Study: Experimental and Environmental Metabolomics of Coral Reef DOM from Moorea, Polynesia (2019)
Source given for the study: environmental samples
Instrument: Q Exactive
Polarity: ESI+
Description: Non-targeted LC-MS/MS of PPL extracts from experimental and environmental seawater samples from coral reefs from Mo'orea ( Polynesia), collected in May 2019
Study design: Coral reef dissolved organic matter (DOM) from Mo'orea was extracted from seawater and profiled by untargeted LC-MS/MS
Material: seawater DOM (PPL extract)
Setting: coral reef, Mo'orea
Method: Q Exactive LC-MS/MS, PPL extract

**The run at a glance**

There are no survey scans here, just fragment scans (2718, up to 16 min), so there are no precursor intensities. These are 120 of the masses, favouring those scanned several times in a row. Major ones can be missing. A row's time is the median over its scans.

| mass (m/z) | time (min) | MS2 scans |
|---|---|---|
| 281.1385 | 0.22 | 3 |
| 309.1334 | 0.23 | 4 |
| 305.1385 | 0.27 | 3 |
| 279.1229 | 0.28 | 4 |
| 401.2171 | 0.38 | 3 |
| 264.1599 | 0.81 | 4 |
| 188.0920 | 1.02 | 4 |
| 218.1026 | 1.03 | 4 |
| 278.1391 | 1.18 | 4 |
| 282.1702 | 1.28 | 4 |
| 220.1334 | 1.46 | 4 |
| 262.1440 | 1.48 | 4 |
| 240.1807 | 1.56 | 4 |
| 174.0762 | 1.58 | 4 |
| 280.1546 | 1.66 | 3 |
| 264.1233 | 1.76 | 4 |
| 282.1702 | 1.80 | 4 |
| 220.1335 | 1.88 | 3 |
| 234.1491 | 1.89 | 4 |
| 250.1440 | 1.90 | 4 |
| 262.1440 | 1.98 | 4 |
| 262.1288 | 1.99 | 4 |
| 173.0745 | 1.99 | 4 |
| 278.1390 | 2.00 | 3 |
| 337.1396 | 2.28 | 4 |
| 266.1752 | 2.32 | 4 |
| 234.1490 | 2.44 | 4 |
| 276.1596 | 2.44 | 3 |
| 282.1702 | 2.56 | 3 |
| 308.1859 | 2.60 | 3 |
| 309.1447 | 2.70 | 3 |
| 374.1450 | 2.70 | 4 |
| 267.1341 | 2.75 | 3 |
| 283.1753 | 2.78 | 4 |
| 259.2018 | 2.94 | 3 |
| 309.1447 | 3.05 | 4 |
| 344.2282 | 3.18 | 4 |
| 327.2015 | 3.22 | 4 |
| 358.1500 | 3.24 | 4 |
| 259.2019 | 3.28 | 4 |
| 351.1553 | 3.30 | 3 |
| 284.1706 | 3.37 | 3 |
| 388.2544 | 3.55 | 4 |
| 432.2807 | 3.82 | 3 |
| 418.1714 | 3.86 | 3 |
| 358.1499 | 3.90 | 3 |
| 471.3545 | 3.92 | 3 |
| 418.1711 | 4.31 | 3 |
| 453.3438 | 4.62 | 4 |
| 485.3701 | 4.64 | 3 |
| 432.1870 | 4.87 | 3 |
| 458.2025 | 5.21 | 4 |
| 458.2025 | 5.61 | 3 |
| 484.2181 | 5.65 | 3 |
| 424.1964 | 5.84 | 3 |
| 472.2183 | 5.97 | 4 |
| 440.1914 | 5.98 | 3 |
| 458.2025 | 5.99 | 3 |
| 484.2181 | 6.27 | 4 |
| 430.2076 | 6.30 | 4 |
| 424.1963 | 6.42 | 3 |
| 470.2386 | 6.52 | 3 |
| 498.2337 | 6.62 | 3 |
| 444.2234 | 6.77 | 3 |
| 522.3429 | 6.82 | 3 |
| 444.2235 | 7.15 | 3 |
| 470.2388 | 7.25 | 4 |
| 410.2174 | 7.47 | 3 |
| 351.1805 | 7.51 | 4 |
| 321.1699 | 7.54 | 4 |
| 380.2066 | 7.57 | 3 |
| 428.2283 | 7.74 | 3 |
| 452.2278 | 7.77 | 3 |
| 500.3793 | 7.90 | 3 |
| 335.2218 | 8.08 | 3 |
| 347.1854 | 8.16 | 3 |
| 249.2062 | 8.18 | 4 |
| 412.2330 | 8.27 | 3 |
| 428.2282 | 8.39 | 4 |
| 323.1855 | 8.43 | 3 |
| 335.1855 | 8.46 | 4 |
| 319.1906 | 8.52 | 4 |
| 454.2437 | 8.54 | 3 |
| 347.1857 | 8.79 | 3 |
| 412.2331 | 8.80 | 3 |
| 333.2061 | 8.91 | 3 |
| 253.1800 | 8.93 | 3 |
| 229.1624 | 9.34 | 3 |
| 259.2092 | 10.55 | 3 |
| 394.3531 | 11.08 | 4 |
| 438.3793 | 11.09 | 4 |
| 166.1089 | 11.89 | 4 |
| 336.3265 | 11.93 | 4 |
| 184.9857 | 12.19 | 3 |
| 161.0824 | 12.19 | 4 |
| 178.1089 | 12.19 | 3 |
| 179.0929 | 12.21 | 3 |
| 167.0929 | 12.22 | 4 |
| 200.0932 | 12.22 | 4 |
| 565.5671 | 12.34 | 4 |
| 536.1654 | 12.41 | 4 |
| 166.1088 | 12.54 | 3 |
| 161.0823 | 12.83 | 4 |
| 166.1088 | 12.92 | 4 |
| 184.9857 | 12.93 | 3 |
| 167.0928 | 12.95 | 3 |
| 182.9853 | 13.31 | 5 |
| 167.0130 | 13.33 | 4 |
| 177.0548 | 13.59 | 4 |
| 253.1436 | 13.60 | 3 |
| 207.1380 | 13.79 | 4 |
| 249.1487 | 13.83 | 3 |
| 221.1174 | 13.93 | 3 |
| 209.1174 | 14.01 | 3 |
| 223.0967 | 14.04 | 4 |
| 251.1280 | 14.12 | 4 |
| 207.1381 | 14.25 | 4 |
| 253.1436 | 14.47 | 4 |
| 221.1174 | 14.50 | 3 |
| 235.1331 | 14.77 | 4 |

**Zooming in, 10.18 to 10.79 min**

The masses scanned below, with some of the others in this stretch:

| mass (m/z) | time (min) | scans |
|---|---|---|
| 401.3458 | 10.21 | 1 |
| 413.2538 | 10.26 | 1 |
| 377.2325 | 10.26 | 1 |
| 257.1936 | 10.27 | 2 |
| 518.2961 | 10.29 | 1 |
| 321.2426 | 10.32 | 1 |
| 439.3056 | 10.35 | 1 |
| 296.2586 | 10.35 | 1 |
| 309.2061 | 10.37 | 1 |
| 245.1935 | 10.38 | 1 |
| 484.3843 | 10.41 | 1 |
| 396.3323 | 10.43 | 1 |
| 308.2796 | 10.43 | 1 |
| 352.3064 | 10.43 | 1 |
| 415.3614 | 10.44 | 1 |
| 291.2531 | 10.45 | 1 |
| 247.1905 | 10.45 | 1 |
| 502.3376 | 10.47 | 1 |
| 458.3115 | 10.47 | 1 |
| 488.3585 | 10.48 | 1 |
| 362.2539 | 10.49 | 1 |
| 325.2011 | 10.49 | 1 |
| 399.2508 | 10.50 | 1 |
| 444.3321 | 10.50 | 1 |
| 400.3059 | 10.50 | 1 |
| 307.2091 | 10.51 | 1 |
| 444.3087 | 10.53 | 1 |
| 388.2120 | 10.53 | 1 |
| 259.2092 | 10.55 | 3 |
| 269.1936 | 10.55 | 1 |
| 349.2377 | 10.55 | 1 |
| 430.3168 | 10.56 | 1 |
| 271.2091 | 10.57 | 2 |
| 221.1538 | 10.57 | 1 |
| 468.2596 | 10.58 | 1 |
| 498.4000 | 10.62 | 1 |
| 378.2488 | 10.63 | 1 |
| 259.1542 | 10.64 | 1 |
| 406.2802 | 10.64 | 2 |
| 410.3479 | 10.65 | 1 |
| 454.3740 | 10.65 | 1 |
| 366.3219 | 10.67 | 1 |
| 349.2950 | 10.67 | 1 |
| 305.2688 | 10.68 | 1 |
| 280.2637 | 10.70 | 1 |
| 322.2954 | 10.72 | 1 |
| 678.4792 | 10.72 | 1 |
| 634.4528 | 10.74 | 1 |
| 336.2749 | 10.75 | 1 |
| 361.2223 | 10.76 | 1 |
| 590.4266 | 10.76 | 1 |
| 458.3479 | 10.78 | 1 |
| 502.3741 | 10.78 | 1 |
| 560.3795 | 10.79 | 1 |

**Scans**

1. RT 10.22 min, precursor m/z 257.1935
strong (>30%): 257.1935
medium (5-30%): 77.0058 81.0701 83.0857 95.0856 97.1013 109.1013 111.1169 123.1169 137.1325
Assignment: The ion is C15H29OS+. Estimated probability 0.95.
Fragment ions: 257.1935: C15H29OS+ (precursor); 137.1325: C10H17+; 123.1169: C9H15+; 111.1169: C8H15+; 109.1013: C8H13+; 97.1013: C7H13+; 95.0856: C7H11+; 83.0857: C6H11+; 81.0701: C6H9+; 77.0058: C2H5OS+

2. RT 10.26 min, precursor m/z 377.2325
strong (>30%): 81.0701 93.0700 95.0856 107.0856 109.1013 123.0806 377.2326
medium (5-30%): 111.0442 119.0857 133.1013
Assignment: The ion is C22H33O5+. Estimated probability 1.00.
Fragment ions: 377.2326: C22H33O5+ (precursor); 133.1013: C10H13+; 123.0806: C8H11O+; 119.0857: C9H11+; 111.0442: C6H7O2+; 109.1013: C8H13+; 107.0856: C8H11+; 95.0856: C7H11+; 93.0700: C7H9+; 81.0701: C6H9+

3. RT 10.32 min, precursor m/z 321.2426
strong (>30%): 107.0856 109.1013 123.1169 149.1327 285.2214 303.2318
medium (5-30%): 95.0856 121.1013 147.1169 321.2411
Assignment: The ion is C20H33O3+. Estimated probability 1.00. Class: Prenol lipids.
Fragment ions: 321.2411: C20H33O3+ (precursor); 303.2318: C20H31O2+; 285.2214: C20H29O+; 149.1327: C11H17+; 147.1169: C11H15+; 123.1169: C9H15+; 121.1013: C9H13+; 109.1013: C8H13+; 107.0856: C8H11+; 95.0856: C7H11+

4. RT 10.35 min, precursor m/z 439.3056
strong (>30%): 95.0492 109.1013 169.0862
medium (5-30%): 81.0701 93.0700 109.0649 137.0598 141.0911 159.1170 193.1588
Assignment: The ion is C25H43O6+. Estimated probability 0.99.
Fragment ions: 193.1588: C13H21O+; 169.0862: C9H13O3+; 159.1170: C12H15+; 141.0911: C8H13O2+; 137.0598: C8H9O2+; 109.1013: C8H13+; 109.0649: C7H9O+; 95.0492: C6H7O+; 93.0700: C7H9+; 81.0701: C6H9+

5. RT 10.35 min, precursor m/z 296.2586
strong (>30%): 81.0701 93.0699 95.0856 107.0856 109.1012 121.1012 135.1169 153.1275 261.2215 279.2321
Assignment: The ion is C18H34NO2+. Estimated probability 1.00.
Fragment ions: 279.2321: C18H31O2+; 261.2215: C18H29O+; 153.1275: C10H17O+; 135.1169: C10H15+; 121.1012: C9H13+; 109.1012: C8H13+; 107.0856: C8H11+; 95.0856: C7H11+; 93.0699: C7H9+; 81.0701: C6H9+

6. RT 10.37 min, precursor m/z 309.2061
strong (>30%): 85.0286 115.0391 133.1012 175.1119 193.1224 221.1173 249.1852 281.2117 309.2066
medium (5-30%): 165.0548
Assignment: The ion is C18H29O4+. Estimated probability 1.00.
Fragment ions: 309.2066: C18H29O4+ (precursor); 281.2117: C17H29O3+; 249.1852: C16H25O2+; 221.1173: C13H17O3+; 193.1224: C12H17O2+; 175.1119: C12H15O+; 165.0548: C9H9O3+; 133.1012: C10H13+; 115.0391: C5H7O3+; 85.0286: C4H5O2+

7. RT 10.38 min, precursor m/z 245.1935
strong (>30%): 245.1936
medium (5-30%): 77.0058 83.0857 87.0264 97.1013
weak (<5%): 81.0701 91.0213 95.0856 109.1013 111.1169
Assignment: Ion C14H29OS+, likely [M+H]+ of C14H28OS; structure open. Estimated probability 0.90.
Fragment ions: 245.1936: C14H29OS+ (precursor); 111.1169: C8H15+; 109.1013: C8H13+; 97.1013: C7H13+; 95.0856: C7H11+; 91.0213: C3H7OS+; 87.0264: C4H7S+; 83.0857: C6H11+; 81.0701: C6H9+; 77.0058: C2H5OS+

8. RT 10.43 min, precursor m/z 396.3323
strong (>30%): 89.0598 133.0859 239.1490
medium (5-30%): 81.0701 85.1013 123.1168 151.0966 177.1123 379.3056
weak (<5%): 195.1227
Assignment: Ion C20H46NO6+, likely [M+NH4]+ of C20H42O6; structure open. Estimated probability 0.95. Class: Organooxygen compounds.
Fragment ions: 379.3056: C20H43O6+; 239.1490: C10H23O6+; 195.1227: C8H19O5+; 177.1123: C8H17O4+; 151.0966: C6H15O4+; 133.0859: C6H13O3+; 123.1168: C9H15+; 89.0598: C4H9O2+; 85.1013: C6H13+; 81.0701: C6H9+
Candidates for C20H42O6 [M+NH4]+, with the chance of each: 2-[2-[2-[2-(2-decoxyethoxy)ethoxy]ethoxy]ethoxy]ethanol, CCCCCCCCCCOCCOCCOCCOCCOCCO (0.52); CCCCC(C)CCCCOCCOCCOCCOCCOCCO (0.06); CCCCCCC(C)CCOCCOCCOCCOCCOCCO (0.05); CC(C)CCCCCCCOCCOCCOCCOCCOCCO (0.04); CCCCCC(C)CCCOCCOCCOCCOCCOCCO (0.04); none of these (0.29)

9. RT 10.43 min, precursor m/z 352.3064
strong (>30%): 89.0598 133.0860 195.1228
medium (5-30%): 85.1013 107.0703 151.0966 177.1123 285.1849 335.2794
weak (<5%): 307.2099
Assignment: Ion C18H42NO5+, likely [M+NH4]+ of C18H38O5; structure open. Estimated probability 0.98. Class: Organooxygen compounds.
Fragment ions: 335.2794: C18H39O5+; 195.1228: C8H19O5+; 151.0966: C6H15O4+; 107.0703: C4H11O3+; 85.1013: C6H13+
Candidates for C18H38O5 [M+NH4]+, with the chance of each: 2-[2-[2-(2-decoxyethoxy)ethoxy]ethoxy]ethanol, CCCCCCCCCCOCCOCCOCCOCCO (0.37); 2-[2-[2-[2-(8-methylnonoxy)ethoxy]ethoxy]ethoxy]ethanol, CC(C)CCCCCCCOCCOCCOCCOCCO (0.05); none of these (0.58)

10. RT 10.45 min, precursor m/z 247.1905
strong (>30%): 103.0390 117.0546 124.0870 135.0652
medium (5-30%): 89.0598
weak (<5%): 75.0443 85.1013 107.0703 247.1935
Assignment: Ion C13H27O4+, likely [M+H]+ of C13H26O4; structure open. Estimated probability 0.93.
Fragment ions: 247.1935: C13H27O4+ (precursor); 135.0652: C5H11O4+; 117.0546: C5H9O3+; 103.0390: C4H7O3+; 89.0598: C4H9O2+

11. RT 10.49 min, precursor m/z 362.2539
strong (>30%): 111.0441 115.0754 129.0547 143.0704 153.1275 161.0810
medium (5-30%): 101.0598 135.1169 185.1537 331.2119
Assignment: The ion is C18H36NO6+. Estimated probability 1.00. Class: Fatty Acyls.
Fragment ions: 331.2119: C17H31O6+; 185.1537: C11H21O2+; 161.0810: C7H13O4+; 153.1275: C10H17O+; 143.0704: C7H11O3+; 135.1169: C10H15+; 129.0547: C6H9O3+; 115.0754: C6H11O2+; 111.0441: C6H7O2+; 101.0598: C5H9O2+

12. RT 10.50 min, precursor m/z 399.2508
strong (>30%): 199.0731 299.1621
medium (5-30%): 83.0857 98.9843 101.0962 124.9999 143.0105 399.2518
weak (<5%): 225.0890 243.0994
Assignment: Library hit: Tri(butoxyethyl)phosphate; C18H39O7P; [M+H]+; CCCCOCCOP(=O)(OCCOCCCC)OCCOCCCC.
Fragment ions: 399.2518: C18H40O7P+ (precursor); 299.1621: C12H28O6P+; 243.0994: C8H20O6P+; 225.0890: C8H18O5P+; 199.0731: C6H16O5P+; 143.0105: C2H8O5P+; 124.9999: C2H6O4P+; 101.0962: C6H13O+; 98.9843: H4O4P+; 83.0857: C6H11+

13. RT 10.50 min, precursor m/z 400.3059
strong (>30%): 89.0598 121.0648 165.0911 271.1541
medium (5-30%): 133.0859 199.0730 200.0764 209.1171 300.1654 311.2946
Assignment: Tentatively Triton X-45(n=4), CC(C)(C)CC(C)(C)c1ccc(OCCOCCOCCOCCO)cc1 or a related isomer (C22H38O5, [M+NH4]+). Estimated probability 0.51.
Fragment ions: 311.2946: C20H39O2+; 271.1541: C14H23O5+; 209.1171: C12H17O3+; 165.0911: C10H13O2+; 121.0648: C8H9O+
Candidates for C22H38O5 [M+NH4]+, with the chance of each: Triton X-45(n=4), CC(C)(C)CC(C)(C)c1ccc(OCCOCCOCCOCCO)cc1 (0.35); none of these (0.65)

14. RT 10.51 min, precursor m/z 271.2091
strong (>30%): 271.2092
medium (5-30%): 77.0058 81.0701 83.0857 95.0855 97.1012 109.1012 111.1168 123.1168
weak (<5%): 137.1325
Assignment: Ion C16H31OS+, likely [M+H]+ of C16H30OS; structure open. Estimated probability 0.88.
Fragment ions: 271.2092: C16H31OS+ (precursor); 137.1325: C10H17+; 123.1168: C9H15+; 111.1168: C8H15+; 109.1012: C8H13+; 97.1012: C7H13+; 95.0855: C7H11+; 83.0857: C6H11+; 81.0701: C6H9+; 77.0058: C2H5OS+

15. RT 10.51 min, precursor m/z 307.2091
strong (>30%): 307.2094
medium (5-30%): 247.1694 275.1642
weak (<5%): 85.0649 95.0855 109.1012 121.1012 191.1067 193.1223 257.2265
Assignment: Ion C19H31OS+, likely [M+H]+ of C19H30OS; structure open. Estimated probability 0.88.
Fragment ions: 307.2094: C19H31OS+ (precursor); 257.2265: C19H29+; 121.1012: C9H13+; 109.1012: C8H13+; 95.0855: C7H11+; 85.0649: C5H9O+
Candidates for C19H30OS [M+H]+, with the chance of each: Epitiostanol, CC12CCC3C(CCC4CC5SC5CC43C)C1CCC2O (0.46); CC12CCC(O)CC1=CCC1C2CCC2(C)C(S)CCC12 (0.10); CC12CCC(S)CC1=CCC1C2CCC2(C)C(O)CCC12 (0.04); none of these (0.40)

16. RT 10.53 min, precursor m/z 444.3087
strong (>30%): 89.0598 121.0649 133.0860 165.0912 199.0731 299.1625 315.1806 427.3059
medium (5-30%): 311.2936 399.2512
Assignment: Tentative composition C20H47NO7P+. A better scan would help confirm this. Estimated probability 0.83.
Fragment ions: 399.2512: C18H40O7P+; 299.1625: C12H28O6P+; 199.0731: C6H16O5P+; 165.0912: C10H13O2+; 133.0860: C6H13O3+; 121.0649: C8H9O+; 89.0598: C4H9O2+

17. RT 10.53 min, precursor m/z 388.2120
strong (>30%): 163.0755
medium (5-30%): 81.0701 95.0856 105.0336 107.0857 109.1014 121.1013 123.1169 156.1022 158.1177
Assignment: Tentative composition C22H30NO5+. Estimated probability 0.84.
Fragment ions: 163.0755: C10H11O2+; 158.1177: C8H16NO2+; 156.1022: C8H14NO2+; 123.1169: C9H15+; 121.1013: C9H13+; 109.1014: C8H13+; 107.0857: C8H11+; 105.0336: C7H5O+; 95.0856: C7H11+; 81.0701: C6H9+

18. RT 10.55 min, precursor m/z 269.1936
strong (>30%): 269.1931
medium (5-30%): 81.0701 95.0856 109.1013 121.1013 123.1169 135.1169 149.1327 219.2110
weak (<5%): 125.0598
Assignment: Tentative composition C16H29OS+. Estimated probability 0.53.
Fragment ions: 269.1931: C16H29OS+ (precursor); 219.2110: C16H27+; 149.1327: C11H17+; 135.1169: C10H15+; 123.1169: C9H15+; 121.1013: C9H13+; 109.1013: C8H13+; 95.0856: C7H11+; 81.0701: C6H9+

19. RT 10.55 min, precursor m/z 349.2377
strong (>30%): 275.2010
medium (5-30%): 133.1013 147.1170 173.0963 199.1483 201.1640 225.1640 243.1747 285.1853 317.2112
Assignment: The ion is C21H33O4+. Estimated probability 1.00.
Fragment ions: 317.2112: C20H29O3+; 285.1853: C19H25O2+; 275.2010: C18H27O2+; 243.1747: C17H23O+; 201.1640: C15H21+; 199.1483: C15H19+; 173.0963: C12H13O+; 147.1170: C11H15+; 133.1013: C10H13+

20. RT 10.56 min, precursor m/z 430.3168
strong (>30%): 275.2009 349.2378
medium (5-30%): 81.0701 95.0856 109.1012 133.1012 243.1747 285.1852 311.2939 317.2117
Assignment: The ion is C23H44NO6+. A better scan would help confirm this.

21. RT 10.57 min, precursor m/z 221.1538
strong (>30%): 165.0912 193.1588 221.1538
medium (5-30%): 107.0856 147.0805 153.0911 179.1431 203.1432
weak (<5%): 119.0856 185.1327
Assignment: The ion is C14H21O2+. Estimated probability 1.00.
Fragment ions: 221.1538: C14H21O2+ (precursor); 203.1432: C14H19O+; 193.1588: C13H21O+; 185.1327: C14H17+; 179.1431: C12H19O+; 165.0912: C10H13O2+; 153.0911: C9H13O2+; 147.0805: C10H11O+; 119.0856: C9H11+; 107.0856: C8H11+

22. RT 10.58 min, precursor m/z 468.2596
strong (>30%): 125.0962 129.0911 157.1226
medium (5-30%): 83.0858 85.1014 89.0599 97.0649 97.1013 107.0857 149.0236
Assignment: Ion C24H38NO8+, likely [M+NH4]+ of C24H34O8; structure open. Estimated probability 0.82.
Fragment ions: 157.1226: C9H17O2+; 149.0236: C8H5O3+; 129.0911: C7H13O2+; 125.0962: C8H13O+; 107.0857: C8H11+; 97.1013: C7H13+; 97.0649: C6H9O+; 89.0599: C4H9O2+; 85.1014: C6H13+; 83.0858: C6H11+

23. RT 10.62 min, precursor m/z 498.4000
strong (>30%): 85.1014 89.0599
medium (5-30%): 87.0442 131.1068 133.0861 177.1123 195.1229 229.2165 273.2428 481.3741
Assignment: Tentatively CCCCCCCCCCCOCCOCCOCCOCCOCCOCCOCCO or a related isomer (C25H52O8, [M+NH4]+). Estimated probability 0.51.
Fragment ions: 481.3741: C25H53O8+; 273.2428: C16H33O3+; 229.2165: C14H29O2+; 195.1229: C8H19O5+; 177.1123: C8H17O4+; 133.0861: C6H13O3+; 131.1068: C7H15O2+; 89.0599: C4H9O2+; 87.0442: C4H7O2+; 85.1014: C6H13+

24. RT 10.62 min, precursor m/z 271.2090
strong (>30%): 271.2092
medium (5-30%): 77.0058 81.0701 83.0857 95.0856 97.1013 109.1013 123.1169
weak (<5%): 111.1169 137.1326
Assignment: Ion C16H31OS+, likely [M+H]+ of C16H30OS; structure open. Estimated probability 0.88.
Fragment ions: 271.2092: C16H31OS+ (precursor); 137.1326: C10H17+; 123.1169: C9H15+; 111.1169: C8H15+; 109.1013: C8H13+; 97.1013: C7H13+; 95.0856: C7H11+; 83.0857: C6H11+; 81.0701: C6H9+; 77.0058: C2H5OS+

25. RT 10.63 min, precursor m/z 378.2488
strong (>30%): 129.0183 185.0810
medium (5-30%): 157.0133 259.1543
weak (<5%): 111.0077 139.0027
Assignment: [M+NH4]+, C18H32O7, CCCCOC(=O)CC(O)(CC(=O)OCCCC)C(=O)OCCCC, Tributyl citrate [level 2] Isomers are not excluded.
Fragment ions: 259.1543: C13H23O5+; 185.0810: C9H13O4+; 157.0133: C6H5O5+; 129.0183: C5H5O4+; 111.0077: C5H3O3+

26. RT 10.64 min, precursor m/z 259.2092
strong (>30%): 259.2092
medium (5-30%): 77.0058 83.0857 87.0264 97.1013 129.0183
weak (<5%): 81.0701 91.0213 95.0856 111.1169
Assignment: Ion C15H31OS+, likely [M+H]+ of C15H30OS; structure open. A better scan would help confirm this. Estimated probability 0.85.
Fragment ions: 259.2092: C15H31OS+ (precursor); 111.1169: C8H15+; 97.1013: C7H13+; 95.0856: C7H11+; 91.0213: C3H7OS+; 87.0264: C4H7S+; 83.0857: C6H11+; 81.0701: C6H9+; 77.0058: C2H5OS+

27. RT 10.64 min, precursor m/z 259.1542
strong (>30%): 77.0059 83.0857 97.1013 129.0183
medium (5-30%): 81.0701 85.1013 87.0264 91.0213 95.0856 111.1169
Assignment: Ion C13H23O5+, likely [M+H]+ of C13H22O5; structure open. Estimated probability 0.98.
Fragment ions: 129.0183: C5H5O4+; 111.1169: C8H15+; 97.1013: C7H13+; 95.0856: C7H11+; 85.1013: C6H13+; 83.0857: C6H11+; 81.0701: C6H9+

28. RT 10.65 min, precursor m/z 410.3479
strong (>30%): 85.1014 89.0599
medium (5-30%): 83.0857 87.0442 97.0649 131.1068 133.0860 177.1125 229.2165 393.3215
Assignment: Tentatively 2-[2-[2-[2-(2-undecoxyethoxy)ethoxy]ethoxy]ethoxy]ethanol, CCCCCCCCCCCOCCOCCOCCOCCOCCO or a related isomer (C21H44O6, [M+NH4]+). Estimated probability 0.51. Class: Organooxygen compounds.
Fragment ions: 393.3215: C21H45O6+; 131.1068: C7H15O2+; 97.0649: C6H9O+; 87.0442: C4H7O2+; 85.1014: C6H13+; 83.0857: C6H11+

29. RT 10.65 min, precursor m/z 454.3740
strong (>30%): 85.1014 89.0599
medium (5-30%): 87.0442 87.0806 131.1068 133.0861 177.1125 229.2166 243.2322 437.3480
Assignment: Tentatively CCCCCCCCCCCOCCOCCOCCOCCOCCOCCO or a related isomer (C23H48O7, [M+NH4]+). Estimated probability 0.51. Class: Organooxygen compounds.
Fragment ions: 437.3480: C23H49O7+; 243.2322: C15H31O2+; 229.2166: C14H29O2+; 177.1125: C8H17O4+; 133.0861: C6H13O3+; 131.1068: C7H15O2+; 89.0599: C4H9O2+; 87.0806: C5H11O+; 87.0442: C4H7O2+; 85.1014: C6H13+

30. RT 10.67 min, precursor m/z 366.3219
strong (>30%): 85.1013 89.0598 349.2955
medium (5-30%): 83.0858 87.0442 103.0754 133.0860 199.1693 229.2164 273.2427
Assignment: Mass differences fit NH3 to 349.2955. Small ions: 133.0860 C6H13O3+, 103.0754 C5H11O2+, 89.0598 C4H9O2+, 87.0442 C4H7O2+, 85.1013 C6H13+, 83.0858 C6H11+. Often a marker: 133.0860 (polyethylene glycol unit), 89.0598 (polyethylene glycol unit); isomers are possible.

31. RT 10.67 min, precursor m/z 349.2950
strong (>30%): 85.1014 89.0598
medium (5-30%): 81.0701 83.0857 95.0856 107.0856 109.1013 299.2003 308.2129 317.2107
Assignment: Ion C19H41O5+, likely [M+H]+ of C19H40O5; structure open. Estimated probability 0.98. Class: Organooxygen compounds.
Fragment ions: 109.1013: C8H13+; 107.0856: C8H11+; 95.0856: C7H11+; 85.1014: C6H13+; 83.0857: C6H11+; 81.0701: C6H9+
Candidates for C19H40O5 [M+H]+, with the chance of each: 2-[2-[2-(2-undecoxyethoxy)ethoxy]ethoxy]ethanol, CCCCCCCCCCCOCCOCCOCCOCCO (0.11); none of these (0.89)

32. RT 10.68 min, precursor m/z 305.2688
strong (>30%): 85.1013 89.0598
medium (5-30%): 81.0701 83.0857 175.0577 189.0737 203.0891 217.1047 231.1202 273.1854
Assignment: Tentatively 2-[2-(2-undecoxyethoxy)ethoxy]ethanol, CCCCCCCCCCCOCCOCCOCCO or a related isomer (C17H36O4, [M+H]+). Estimated probability 0.51.
Fragment ions: 85.1013: C6H13+; 83.0857: C6H11+; 81.0701: C6H9+
Candidates for C17H36O4 [M+H]+, with the chance of each: 2-[2-(2-undecoxyethoxy)ethoxy]ethanol, CCCCCCCCCCCOCCOCCOCCO (0.27); none of these (0.73)

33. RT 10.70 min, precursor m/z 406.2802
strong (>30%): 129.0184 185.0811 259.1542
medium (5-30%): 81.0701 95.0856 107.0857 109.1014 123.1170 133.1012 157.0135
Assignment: Ion C20H40NO7+, likely [M+NH4]+ of C20H36O7; structure open. Estimated probability 0.94. Class: Carboxylic acids and derivatives.
Fragment ions: 259.1542: C13H23O5+; 185.0811: C9H13O4+; 157.0135: C6H5O5+; 133.1012: C10H13+; 129.0184: C5H5O4+; 123.1170: C9H15+; 109.1014: C8H13+; 107.0857: C8H11+; 95.0856: C7H11+; 81.0701: C6H9+
Candidates for C20H36O7 [M+NH4]+, with the chance of each: CCCCCCOC(=O)C(O)(CC(=O)OCCCC)CC(=O)OCCCC (0.28); CCCCCCOC(=O)CC(O)(CC(=O)OCCCC)C(=O)OCCCC (in silico) (0.15); tributyl 2-ethoxypropane-1,2,3-tricarboxylate, CCCCOC(=O)CC(CC(=O)OCCCC)(OCC)C(=O)OCCCC (0.04); none of these (0.53)

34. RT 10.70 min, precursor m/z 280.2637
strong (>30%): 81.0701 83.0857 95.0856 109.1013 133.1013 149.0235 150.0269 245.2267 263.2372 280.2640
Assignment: The ion is C18H34NO+. Estimated probability 0.99.
Fragment ions: 280.2640: C18H34NO+ (precursor); 263.2372: C18H31O+; 245.2267: C18H29+; 133.1013: C10H13+; 109.1013: C8H13+; 95.0856: C7H11+; 83.0857: C6H11+; 81.0701: C6H9+

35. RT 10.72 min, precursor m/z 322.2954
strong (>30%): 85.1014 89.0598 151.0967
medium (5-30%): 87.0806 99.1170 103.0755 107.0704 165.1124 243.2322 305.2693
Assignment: Comes out with scan 32, and the two masses fit one molecule, C17H36O4, as [M+H]+ there and [M+NH4]+ here. That would make the ion C17H40NO4+.
Fragment ions: 305.2693: C17H37O4+; 243.2322: C15H31O2+; 165.1124: C7H17O4+; 151.0967: C6H15O4+; 107.0704: C4H11O3+; 103.0755: C5H11O2+; 99.1170: C7H15+; 87.0806: C5H11O+; 85.1014: C6H13+
Candidates for C17H36O4 [M+NH4]+, with the chance of each: 2-[2-(2-undecoxyethoxy)ethoxy]ethanol, CCCCCCCCCCCOCCOCCOCCO (0.21); none of these (0.79)

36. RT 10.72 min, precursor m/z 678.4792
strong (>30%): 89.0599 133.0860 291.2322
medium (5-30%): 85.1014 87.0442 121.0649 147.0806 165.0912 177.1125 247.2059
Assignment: Tentatively CCCCCCCCCc1ccc(OCCOCCOCCOCCOCCOCCOCCOCCOCCOCCO)cc1 or a related isomer (C35H64O11, [M+NH4]+). Estimated probability 0.52. Class: Phenol ethers.
Fragment ions: 291.2322: C19H31O2+; 247.2059: C17H27O+; 177.1125: C8H17O4+; 165.0912: C10H13O2+; 147.0806: C10H11O+; 133.0860: C6H13O3+; 121.0649: C8H9O+; 89.0599: C4H9O2+; 87.0442: C4H7O2+; 85.1014: C6H13+
Candidates for C35H64O11 [M+NH4]+, with the chance of each: CCCCCCCCCc1ccc(OCCOCCOCCOCCOCCOCCOCCOCCOCCOCCO)cc1 (0.18); CCCCCCC(C)(C)c1ccc(OCCOCCOCCOCCOCCOCCOCCOCCOCCOCCO)cc1 (0.14); CC(C)CC(C)CC(C)c1ccc(OCCOCCOCCOCCOCCOCCOCCOCCOCCOCCO)cc1 (0.06); none of these (0.62)

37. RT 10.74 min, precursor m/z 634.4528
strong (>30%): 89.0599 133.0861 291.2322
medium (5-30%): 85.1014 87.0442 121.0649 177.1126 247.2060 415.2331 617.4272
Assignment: [M+NH4]+ of C33H60O10. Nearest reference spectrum Nonoxynol-9, C(CO)OCCOCCOCCOCCOCCOCCOCCOCCOc1ccc(CCCCCCCCC)cc1; the fit is partial, so an isomer is as likely. Class: Benzenoids / Phenol ethers.
Fragment ions: 617.4272: C33H61O10+; 291.2322: C19H31O2+; 247.2060: C17H27O+; 177.1126: C8H17O4+; 133.0861: C6H13O3+; 121.0649: C8H9O+; 89.0599: C4H9O2+; 87.0442: C4H7O2+; 85.1014: C6H13+

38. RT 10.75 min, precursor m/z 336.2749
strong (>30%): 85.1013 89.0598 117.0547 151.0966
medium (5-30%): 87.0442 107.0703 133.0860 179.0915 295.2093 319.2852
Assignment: Ion C17H38NO5+, likely [M+NH4]+ of C17H34O5; structure open. Estimated probability 0.97.
Fragment ions: 179.0915: C7H15O5+; 151.0966: C6H15O4+; 117.0547: C5H9O3+; 107.0703: C4H11O3+; 87.0442: C4H7O2+; 85.1013: C6H13+
Candidates for C17H34O5 [M+NH4]+, with the chance of each: methyl 2-[2-(2-decoxyethoxy)ethoxy]acetate, CCCCCCCCCCOCCOCCOCC(=O)OC (0.22); none of these (0.78)

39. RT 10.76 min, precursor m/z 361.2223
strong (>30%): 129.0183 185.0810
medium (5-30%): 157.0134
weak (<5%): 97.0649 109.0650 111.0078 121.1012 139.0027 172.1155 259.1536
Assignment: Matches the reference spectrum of Tributyl citrate. Formula C18H32O7, ion [M+H]+, structure CCCCOC(=O)CC(O)(CC(=O)OCCCC)C(=O)OCCCC. Belongs to Organic acids and derivatives / Carboxylic acids and derivatives.
Fragment ions: 185.0810: C9H13O4+; 157.0134: C6H5O5+; 129.0183: C5H5O4+; 111.0078: C5H3O3+

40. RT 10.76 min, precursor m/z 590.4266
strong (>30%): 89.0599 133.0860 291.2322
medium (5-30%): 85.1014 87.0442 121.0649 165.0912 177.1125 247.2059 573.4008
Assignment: Tentatively CCCCCCCCCc1ccc(OCCOCCOCCOCCOCCOCCOCCOCCO)cc1 or a related isomer (C31H56O9, [M+NH4]+). Estimated probability 0.52. Class: Phenol ethers.
Fragment ions: 573.4008: C31H57O9+; 291.2322: C19H31O2+; 247.2059: C17H27O+; 165.0912: C10H13O2+; 121.0649: C8H9O+; 87.0442: C4H7O2+; 85.1014: C6H13+
Candidates for C31H56O9 [M+NH4]+, with the chance of each: CCCCCCCCCc1ccc(OCCOCCOCCOCCOCCOCCOCCOCCO)cc1 (0.30); CCCCCCC(C)(C)c1ccc(OCCOCCOCCOCCOCCOCCOCCOCCO)cc1 (0.20); none of these (0.50)

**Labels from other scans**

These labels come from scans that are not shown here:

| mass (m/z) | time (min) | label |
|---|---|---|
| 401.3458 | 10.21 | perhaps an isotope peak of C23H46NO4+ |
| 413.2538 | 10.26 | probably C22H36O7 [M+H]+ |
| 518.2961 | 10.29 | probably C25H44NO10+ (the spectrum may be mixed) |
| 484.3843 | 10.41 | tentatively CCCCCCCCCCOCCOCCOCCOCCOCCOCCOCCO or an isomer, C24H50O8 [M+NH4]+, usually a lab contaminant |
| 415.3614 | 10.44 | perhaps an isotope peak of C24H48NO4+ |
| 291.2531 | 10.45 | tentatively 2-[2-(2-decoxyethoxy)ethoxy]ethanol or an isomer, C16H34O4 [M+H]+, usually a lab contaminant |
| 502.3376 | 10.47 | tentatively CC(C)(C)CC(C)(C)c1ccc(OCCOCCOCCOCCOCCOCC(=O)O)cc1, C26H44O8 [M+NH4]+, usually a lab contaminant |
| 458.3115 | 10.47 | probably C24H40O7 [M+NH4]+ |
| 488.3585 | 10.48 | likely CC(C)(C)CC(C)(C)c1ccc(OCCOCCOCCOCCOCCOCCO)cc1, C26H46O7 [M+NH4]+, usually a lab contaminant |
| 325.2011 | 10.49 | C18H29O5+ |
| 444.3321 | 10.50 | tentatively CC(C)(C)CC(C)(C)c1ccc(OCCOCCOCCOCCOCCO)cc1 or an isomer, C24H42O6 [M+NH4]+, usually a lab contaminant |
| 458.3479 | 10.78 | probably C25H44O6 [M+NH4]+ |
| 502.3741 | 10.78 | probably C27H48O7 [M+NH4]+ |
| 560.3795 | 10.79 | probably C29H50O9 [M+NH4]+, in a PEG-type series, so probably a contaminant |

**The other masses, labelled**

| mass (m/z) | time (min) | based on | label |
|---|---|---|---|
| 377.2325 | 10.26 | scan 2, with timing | probably [M+H-2H2O]+ of the molecule that gives 413.2538 (C22H36O7) |
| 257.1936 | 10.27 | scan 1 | C15H29OS+ |
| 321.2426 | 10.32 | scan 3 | C20H33O3+ |
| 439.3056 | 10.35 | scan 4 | C25H43O6+ |
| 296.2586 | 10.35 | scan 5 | C18H34NO2+ |
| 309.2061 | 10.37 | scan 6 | C18H29O4+ |
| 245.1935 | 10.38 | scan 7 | probably C14H28OS [M+H]+ |
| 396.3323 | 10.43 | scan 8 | probably C20H42O6 [M+NH4]+ |
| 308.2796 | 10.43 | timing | probably [M+NH4]+ of the molecule that gives 291.2531 (tentatively 2-[2-(2-decoxyethoxy)ethoxy]ethanol or an isomer), usually a lab contaminant |
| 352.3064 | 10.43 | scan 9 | probably C18H38O5 [M+NH4]+ |
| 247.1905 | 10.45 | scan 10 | probably C13H26O4 [M+H]+ |
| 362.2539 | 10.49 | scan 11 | C18H36NO6+ |
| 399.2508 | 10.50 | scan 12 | putatively Tri(butoxyethyl)phosphate, C18H39O7P [M+H]+, usually a lab contaminant |
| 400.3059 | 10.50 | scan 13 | tentatively Triton X-45(n=4) or an isomer, C22H38O5 [M+NH4]+, usually a lab contaminant |
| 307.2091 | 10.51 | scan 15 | probably C19H30OS [M+H]+ |
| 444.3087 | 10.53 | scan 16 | tentatively C20H47NO7P+ |
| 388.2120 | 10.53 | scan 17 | tentatively C22H30NO5+ |
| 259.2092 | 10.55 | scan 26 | probably C15H30OS [M+H]+ |
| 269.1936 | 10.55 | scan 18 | tentatively C16H29OS+ |
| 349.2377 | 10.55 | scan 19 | C21H33O4+ |
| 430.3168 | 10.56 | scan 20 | probably C23H44NO6+ |
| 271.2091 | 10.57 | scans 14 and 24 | probably C16H30OS [M+H]+ |
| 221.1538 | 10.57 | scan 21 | C14H21O2+ |
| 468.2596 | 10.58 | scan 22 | probably C24H34O8 [M+NH4]+ |
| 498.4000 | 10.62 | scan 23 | tentatively CCCCCCCCCCCOCCOCCOCCOCCOCCOCCOCCO or an isomer, C25H52O8 [M+NH4]+, usually a lab contaminant |
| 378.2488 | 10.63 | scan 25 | putatively Tributyl citrate, C18H32O7 [M+NH4]+, usually a lab contaminant |
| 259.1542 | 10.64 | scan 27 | probably C13H22O5 [M+H]+ |
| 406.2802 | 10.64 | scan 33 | probably C20H36O7 [M+NH4]+ |
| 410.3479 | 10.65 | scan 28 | tentatively 2-[2-[2-[2-(2-undecoxyethoxy)ethoxy]ethoxy]ethoxy]ethanol or an isomer, C21H44O6 [M+NH4]+, usually a lab contaminant |
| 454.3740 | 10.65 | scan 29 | tentatively CCCCCCCCCCCOCCOCCOCCOCCOCCOCCO or an isomer, C23H48O7 [M+NH4]+, usually a lab contaminant |
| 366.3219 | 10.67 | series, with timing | probably [M+NH4]+ of the molecule that gives 349.2950 (C19H40O5) |
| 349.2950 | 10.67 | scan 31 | probably C19H40O5 [M+H]+ |
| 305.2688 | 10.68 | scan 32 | tentatively 2-[2-(2-undecoxyethoxy)ethoxy]ethanol or an isomer, C17H36O4 [M+H]+, usually a lab contaminant |
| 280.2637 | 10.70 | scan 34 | C18H34NO+ |
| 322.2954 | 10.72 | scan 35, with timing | probably [M+NH4]+ of the molecule that gives 305.2688 (tentatively 2-[2-(2-undecoxyethoxy)ethoxy]ethanol or an isomer), usually a lab contaminant |
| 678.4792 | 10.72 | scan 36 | tentatively CCCCCCCCCc1ccc(OCCOCCOCCOCCOCCOCCOCCOCCOCCOCCO)cc1 or an isomer, C35H64O11 [M+NH4]+, usually a lab contaminant |
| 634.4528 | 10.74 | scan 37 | tentatively Nonoxynol-9 or an isomer, C33H60O10 [M+NH4]+, usually a lab contaminant |
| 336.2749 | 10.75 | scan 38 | probably C17H34O5 [M+NH4]+ |
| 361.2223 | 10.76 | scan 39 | putatively Tributyl citrate, C18H32O7 [M+H]+, usually a lab contaminant |
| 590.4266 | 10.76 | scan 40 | tentatively CCCCCCCCCc1ccc(OCCOCCOCCOCCOCCOCCOCCOCCO)cc1 or an isomer, C31H56O9 [M+NH4]+, usually a lab contaminant |

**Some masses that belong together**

- At 10.26 min, 2 masses probably come from one molecule, C22H36O7: 413.2538 [M+H]+ and 377.2325 [M+H-2H2O]+.
- At 10.45 min, 2 masses probably come from one molecule, tentatively 2-[2-(2-decoxyethoxy)ethoxy]ethanol or an isomer (C16H34O4), usually a lab contaminant: 291.2531 [M+H]+ and 308.2796 [M+NH4]+.
- At 10.67 min, 2 masses probably come from one molecule, C19H40O5: 349.2950 [M+H]+ and 366.3219 [M+NH4]+.
- At 10.68 min, 2 masses probably come from one molecule, tentatively 2-[2-(2-undecoxyethoxy)ethoxy]ethanol or an isomer (C17H36O4), usually a lab contaminant: 305.2688 [M+H]+ and 322.2954 [M+NH4]+.